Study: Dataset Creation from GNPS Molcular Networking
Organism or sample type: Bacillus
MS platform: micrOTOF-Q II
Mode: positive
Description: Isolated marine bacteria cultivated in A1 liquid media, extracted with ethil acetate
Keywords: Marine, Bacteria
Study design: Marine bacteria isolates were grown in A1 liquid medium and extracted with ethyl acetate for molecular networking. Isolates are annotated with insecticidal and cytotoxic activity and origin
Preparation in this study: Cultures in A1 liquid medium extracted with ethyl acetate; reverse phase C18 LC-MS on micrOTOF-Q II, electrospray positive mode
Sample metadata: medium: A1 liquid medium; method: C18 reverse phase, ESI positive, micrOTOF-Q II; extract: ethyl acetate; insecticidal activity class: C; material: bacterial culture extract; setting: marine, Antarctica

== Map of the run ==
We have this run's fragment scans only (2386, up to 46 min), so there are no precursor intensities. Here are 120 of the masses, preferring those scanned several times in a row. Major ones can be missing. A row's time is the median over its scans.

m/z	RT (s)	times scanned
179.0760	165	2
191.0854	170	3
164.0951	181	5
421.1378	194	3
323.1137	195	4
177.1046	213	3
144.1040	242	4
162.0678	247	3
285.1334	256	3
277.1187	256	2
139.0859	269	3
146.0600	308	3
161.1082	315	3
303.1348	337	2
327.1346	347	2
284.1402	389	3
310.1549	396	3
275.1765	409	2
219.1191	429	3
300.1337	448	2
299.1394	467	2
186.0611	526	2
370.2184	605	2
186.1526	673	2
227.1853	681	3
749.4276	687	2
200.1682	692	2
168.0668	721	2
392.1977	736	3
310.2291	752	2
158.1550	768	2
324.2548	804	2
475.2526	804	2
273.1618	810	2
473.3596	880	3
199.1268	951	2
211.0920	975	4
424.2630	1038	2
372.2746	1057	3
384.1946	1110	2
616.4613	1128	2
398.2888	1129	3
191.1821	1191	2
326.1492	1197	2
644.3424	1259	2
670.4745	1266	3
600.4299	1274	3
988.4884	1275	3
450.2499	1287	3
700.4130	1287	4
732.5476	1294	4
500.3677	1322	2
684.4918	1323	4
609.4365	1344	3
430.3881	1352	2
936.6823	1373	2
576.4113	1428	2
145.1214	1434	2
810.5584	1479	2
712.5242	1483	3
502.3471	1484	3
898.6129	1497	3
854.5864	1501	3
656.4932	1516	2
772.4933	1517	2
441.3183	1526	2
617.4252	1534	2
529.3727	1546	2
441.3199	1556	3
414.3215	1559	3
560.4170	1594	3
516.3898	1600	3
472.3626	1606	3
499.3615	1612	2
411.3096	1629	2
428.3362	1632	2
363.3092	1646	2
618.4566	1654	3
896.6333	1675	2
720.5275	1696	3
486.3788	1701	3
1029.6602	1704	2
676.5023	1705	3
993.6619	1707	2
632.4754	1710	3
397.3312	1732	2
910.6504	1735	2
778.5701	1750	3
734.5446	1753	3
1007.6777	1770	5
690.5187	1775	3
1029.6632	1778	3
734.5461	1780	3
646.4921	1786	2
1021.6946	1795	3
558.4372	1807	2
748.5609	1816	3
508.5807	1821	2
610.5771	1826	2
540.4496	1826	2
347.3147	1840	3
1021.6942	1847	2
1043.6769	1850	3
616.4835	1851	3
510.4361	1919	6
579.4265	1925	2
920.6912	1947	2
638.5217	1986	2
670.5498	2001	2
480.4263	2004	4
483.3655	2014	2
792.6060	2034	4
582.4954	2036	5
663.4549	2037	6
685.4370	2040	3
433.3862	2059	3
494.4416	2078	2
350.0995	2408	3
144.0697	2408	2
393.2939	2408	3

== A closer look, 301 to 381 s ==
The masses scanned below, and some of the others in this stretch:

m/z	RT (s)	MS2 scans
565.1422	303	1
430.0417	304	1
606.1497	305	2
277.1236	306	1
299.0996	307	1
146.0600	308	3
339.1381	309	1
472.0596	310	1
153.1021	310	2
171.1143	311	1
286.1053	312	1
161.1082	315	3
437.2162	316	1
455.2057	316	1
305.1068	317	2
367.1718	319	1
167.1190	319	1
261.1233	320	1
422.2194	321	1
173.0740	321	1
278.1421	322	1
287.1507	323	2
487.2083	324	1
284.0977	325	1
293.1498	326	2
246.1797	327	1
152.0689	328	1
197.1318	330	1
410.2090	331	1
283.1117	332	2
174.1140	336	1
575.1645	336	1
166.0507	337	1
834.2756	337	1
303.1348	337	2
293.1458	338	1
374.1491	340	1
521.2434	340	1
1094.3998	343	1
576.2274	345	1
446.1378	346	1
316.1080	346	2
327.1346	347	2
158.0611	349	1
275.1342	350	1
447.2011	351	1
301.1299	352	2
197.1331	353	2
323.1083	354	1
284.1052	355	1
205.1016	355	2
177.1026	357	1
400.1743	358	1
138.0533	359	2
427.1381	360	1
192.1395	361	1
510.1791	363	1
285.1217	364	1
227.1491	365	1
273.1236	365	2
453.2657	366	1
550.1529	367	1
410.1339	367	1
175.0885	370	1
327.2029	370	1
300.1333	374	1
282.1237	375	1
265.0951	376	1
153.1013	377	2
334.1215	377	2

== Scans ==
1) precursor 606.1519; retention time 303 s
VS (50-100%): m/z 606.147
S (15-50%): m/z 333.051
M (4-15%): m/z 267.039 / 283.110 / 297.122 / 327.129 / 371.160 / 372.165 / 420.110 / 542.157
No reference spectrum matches. Formula candidates: C24H32NO15S+, score 0.14.

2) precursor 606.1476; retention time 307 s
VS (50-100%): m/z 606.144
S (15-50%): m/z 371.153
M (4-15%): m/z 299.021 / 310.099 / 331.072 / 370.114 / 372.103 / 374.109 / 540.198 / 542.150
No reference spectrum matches. Formula candidates: C24H32NO15S+, score 0.33.

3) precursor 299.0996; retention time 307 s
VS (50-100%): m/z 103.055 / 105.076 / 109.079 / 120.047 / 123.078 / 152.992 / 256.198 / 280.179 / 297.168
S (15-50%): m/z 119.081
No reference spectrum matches. No confident formula.

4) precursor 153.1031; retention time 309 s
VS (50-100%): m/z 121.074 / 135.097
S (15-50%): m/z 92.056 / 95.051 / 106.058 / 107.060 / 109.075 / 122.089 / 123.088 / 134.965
Best ion formula, uncertain: C8H13N2O+. A better scan would help confirm this. Some main peaks are unassigned, so the spectrum may be mixed.

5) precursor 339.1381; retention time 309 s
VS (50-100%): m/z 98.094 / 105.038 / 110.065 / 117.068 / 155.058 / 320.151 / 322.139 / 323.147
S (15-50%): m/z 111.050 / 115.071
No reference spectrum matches. No confident formula. Fragments with one fitting formula: 98.094 C6H12N+.

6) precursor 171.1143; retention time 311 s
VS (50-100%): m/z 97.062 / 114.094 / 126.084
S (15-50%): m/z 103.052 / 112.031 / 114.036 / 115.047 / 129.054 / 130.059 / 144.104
Best ion formula, uncertain: C8H15N2O2+. Another ion of the same compound would help confirm this. Some main peaks are unassigned, so the spectrum may be mixed.

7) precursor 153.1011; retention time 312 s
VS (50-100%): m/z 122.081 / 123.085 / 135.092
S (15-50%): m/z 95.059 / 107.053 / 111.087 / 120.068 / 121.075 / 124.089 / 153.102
Ion formula C8H13N2O+; adduct and structure open. A better scan would help confirm this.

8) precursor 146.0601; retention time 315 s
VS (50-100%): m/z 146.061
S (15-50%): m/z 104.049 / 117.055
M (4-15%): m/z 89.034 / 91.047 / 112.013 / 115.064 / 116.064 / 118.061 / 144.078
Ion formula C9H8NO+; adduct and structure open.

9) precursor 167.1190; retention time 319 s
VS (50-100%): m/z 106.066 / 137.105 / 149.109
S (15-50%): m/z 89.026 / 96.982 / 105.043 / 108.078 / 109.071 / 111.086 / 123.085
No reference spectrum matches. No confident formula. Losses from the precursor: H2O to 149.109.

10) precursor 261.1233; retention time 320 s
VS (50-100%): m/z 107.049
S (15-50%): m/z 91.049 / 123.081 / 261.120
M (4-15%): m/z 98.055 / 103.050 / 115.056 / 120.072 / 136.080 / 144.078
[M+H]+ of C14H16N2O3; a weak lead is cyclo(tyrosyl-prolyl), O=C1NC(Cc2ccc(O)cc2)C(=O)N2CCCC12 or something close to it.
Assigned peaks:
  91.049 = C2H7N2O2+
  103.050 = C3H7N2O2+
  107.049 = C7H7O+
  123.081 = C8H11O+
  261.120 = precursor

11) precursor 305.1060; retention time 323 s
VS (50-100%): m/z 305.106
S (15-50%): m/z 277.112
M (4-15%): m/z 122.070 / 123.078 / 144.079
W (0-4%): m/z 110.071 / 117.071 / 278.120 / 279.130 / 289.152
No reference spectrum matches. Formula candidates: C14H17N4O2S+, score 0.34.

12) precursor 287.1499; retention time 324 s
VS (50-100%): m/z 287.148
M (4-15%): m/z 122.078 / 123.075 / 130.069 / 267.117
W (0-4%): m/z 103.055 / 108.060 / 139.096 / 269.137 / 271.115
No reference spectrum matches. No confident formula. Losses from the precursor: H2O to 269.137.

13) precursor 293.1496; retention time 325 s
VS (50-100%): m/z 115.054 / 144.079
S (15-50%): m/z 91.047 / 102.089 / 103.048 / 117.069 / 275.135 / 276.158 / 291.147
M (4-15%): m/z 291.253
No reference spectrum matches. Formula candidates: C15H21N2O4+, score 0.36.

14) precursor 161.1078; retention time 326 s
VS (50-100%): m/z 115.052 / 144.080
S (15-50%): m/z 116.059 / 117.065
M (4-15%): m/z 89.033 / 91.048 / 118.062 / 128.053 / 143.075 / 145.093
C10H13N2+; most likely C10H12N2 as [M+H]+. No structure assigned.
Assigned peaks:
  115.052 = C9H7+ loss of CH6N2
  144.080 = C10H10N+ loss of NH3
Possible structures for C10H12N2 [M+H]+ (probability):
  21% Tryptamine, NCCc1c[nH]c2ccccc12
  4% Anatabine, C1=CCC(c2cccnc2)NC1
  75% not listed

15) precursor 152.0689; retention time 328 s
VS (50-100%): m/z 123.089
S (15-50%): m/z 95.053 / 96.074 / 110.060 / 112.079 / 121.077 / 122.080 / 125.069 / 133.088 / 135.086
Best ion formula, uncertain: C8H10NO2+. A better scan would help confirm this. Some main peaks are unassigned, so the spectrum may be mixed.

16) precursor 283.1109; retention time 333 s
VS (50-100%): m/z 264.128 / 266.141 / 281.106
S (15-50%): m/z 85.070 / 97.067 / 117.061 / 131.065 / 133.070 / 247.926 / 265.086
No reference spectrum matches. No confident formula.

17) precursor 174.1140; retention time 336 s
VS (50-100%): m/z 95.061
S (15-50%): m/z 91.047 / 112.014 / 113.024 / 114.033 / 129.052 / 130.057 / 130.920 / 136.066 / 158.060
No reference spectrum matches. No confident formula. Fragments with one fitting formula: 95.061 C5H7N2+.

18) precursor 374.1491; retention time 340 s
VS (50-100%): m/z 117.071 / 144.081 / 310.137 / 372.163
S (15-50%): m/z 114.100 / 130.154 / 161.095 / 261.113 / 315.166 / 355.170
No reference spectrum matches. No confident formula. Fragments with one fitting formula: 144.081 C10H10N+, 114.100 C5H12N3+.

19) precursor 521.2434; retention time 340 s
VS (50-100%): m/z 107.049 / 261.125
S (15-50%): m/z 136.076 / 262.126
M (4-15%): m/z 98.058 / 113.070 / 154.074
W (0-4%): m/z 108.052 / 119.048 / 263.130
Ion formula C28H33N4O6+; adduct and structure open. Class: Carboxylic acids and derivatives.
Assigned peaks:
  107.049 = C7H7O+
  113.070 = C5H9N2O+
  136.076 = C8H10NO+

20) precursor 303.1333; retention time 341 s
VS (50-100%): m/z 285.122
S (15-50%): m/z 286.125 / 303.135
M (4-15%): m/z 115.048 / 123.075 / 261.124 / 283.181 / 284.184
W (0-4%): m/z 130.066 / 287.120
C16H19N2O4+; most likely C16H18N2O4 as [M+H]+. No structure assigned. A better scan would help confirm this.
Assigned peaks:
  115.048 = C4H7N2O2+
  123.075 = C3H11N2O3+
  261.124 = C14H17N2O3+ loss of C2H2O
  285.122 = C16H17N2O3+ loss of H2O
  303.135 = precursor

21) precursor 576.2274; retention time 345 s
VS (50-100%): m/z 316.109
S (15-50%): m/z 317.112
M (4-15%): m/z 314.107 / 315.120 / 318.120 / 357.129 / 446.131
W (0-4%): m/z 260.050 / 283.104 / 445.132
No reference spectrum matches. Formula candidates: C25H38NO14+, score 0.31.

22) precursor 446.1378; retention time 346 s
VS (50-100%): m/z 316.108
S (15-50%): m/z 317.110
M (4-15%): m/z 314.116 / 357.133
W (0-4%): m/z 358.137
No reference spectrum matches. Formula candidates: C21H24N3O6S+, score 0.19.

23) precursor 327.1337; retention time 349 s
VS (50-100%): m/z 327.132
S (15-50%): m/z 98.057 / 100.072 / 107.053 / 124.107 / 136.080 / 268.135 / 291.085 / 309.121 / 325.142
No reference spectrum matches. No confident formula. Losses from the precursor: H2O to 309.121.

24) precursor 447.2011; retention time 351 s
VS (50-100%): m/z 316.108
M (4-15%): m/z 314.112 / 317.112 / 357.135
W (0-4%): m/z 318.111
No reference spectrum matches. Formula candidates: C24H31O8+, score 0.45.

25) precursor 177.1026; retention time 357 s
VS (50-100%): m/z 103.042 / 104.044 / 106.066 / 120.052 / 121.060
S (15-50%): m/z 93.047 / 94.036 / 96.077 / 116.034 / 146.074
Ion formula C10H13N2O+; adduct and structure open. A better scan would help confirm this. Some main peaks are unassigned, so the spectrum may be mixed.

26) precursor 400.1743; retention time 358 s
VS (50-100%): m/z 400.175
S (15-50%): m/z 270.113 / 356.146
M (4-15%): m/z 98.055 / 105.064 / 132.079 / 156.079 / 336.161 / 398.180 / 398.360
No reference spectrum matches. No confident formula. Fragments with one fitting formula: 105.064 C3H9N2O2+.

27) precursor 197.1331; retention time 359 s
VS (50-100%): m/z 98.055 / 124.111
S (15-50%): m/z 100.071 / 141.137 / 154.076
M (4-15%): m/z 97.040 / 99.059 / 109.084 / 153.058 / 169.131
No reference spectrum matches. No confident formula.

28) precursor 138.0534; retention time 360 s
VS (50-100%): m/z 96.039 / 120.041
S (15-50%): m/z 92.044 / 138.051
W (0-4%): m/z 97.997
Best ion formula, uncertain: C5H9NNaO2+.

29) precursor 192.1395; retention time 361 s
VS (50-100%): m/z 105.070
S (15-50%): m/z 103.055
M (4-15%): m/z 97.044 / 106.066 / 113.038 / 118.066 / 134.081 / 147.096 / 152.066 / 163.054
Best ion formula, uncertain: C12H18NO+.
Assigned peaks:
  103.055 = C8H7+ loss of C4H11NO
  105.070 = C8H9+ loss of C4H9NO
  106.066 = C7H8N+ loss of C5H10O
  118.066 = C8H8N+ loss of C4H10O
Possible structures for C12H17NO [M+H]+ (probability):
  14% C4 0 N-Acyl 2-phenylethylamine, CCCC(=O)NCCc1ccccc1
  6% N-Phenethylisobutyramide, CC(C)C(=O)NCCc1ccccc1
  80% not listed

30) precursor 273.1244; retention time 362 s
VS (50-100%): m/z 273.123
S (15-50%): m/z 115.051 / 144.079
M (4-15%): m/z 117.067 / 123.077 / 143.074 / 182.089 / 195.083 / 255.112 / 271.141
C15H17N2O3+; most likely C15H16N2O3 as [M+H]+. No structure assigned. A better scan would help confirm this.
Assigned peaks:
  115.051 = C4H7N2O2+
  123.077 = C3H11N2O3+
  144.079 = C10H10N+
  255.112 = C15H15N2O2+ loss of H2O
  273.123 = precursor

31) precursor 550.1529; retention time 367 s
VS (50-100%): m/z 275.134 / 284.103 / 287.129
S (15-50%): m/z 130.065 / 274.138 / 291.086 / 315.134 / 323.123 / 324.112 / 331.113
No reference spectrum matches. Formula candidates: C18H33NO16P+, score 0.25.

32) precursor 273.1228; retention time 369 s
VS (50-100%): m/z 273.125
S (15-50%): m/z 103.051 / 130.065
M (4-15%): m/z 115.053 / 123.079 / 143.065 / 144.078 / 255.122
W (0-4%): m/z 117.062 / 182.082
Best ion formula, uncertain: C15H17N2O3+. A better scan would help confirm this.
Assigned peaks:
  103.051 = C3H7N2O2+
  115.053 = C9H7+
  123.079 = C8H11O+
  130.065 = C9H8N+

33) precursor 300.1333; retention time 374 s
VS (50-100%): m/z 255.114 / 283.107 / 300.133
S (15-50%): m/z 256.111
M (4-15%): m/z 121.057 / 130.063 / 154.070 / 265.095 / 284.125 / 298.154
C16H18N3O3+; most likely C16H17N3O3 as [M+H]+. No structure assigned.
Assigned peaks:
  255.114 = C15H15N2O2+ loss of CH3NO
  265.095 = C16H13N2O2+ loss of H2O + NH3
  283.107 = C16H15N2O3+ loss of NH3
  300.133 = precursor

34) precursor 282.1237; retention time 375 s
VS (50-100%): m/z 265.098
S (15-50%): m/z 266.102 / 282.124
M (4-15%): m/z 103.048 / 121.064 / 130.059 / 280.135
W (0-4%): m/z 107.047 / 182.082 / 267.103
C16H16N3O2+; most likely C16H15N3O2 as [M+H]+. No structure assigned.
Assigned peaks:
  103.048 = C3H7N2O2+
  121.064 = C8H9O+
  130.059 = C4H8N3O2+
  265.098 = C16H13N2O2+ loss of NH3
  282.124 = precursor

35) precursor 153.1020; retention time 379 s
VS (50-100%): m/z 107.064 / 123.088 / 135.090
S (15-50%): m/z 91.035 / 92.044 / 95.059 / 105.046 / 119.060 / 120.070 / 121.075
Best ion formula, uncertain: C8H13N2O+. A better scan would help confirm this.

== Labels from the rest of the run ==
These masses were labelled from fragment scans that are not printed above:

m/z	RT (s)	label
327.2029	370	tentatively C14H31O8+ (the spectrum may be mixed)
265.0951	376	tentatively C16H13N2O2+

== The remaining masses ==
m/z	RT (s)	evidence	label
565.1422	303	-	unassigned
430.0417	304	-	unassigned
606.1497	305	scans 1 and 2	unassigned
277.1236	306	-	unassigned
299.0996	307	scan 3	unassigned
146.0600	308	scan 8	probably C9H8NO+
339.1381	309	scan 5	unassigned
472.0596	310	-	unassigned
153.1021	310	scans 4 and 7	tentatively C8H13N2O+ (the spectrum may be mixed)
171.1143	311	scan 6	tentatively C8H15N2O2+ (the spectrum may be mixed)
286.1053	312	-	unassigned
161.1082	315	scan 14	probably C10H12N2 [M+H]+
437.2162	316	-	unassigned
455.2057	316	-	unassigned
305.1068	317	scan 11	unassigned
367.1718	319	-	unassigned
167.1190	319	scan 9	unassigned
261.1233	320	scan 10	tentatively cyclo(tyrosyl-prolyl) or an isomer, C14H16N2O3 [M+H]+
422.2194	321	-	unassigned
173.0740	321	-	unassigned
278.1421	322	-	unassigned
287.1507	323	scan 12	unassigned
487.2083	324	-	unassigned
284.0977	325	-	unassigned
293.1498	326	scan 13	unassigned
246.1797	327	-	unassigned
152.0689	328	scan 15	tentatively C8H10NO2+ (the spectrum may be mixed)
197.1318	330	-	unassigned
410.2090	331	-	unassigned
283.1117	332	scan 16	unassigned
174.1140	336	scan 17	unassigned
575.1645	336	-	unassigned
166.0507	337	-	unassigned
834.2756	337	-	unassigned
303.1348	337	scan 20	probably C16H18N2O4 [M+H]+
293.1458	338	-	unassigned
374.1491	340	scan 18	unassigned
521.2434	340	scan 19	C28H33N4O6+
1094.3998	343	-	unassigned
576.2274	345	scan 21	unassigned
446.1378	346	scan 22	unassigned
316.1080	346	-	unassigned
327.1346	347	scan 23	unassigned
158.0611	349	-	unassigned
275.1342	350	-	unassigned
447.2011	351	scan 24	unassigned
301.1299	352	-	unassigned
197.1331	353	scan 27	unassigned
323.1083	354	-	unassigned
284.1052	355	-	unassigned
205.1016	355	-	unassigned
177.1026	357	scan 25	probably C10H13N2O+ (the spectrum may be mixed)
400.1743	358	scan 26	unassigned
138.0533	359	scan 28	tentatively C5H9NNaO2+
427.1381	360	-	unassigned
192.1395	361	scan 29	tentatively C12H18NO+
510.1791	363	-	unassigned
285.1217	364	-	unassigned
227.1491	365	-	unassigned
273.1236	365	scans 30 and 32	probably C15H16N2O3 [M+H]+
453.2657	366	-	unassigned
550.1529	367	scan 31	unassigned
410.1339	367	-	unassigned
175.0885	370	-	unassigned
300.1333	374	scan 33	probably C16H17N3O3 [M+H]+
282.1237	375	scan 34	probably C16H15N3O2 [M+H]+
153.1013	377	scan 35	tentatively C8H13N2O+
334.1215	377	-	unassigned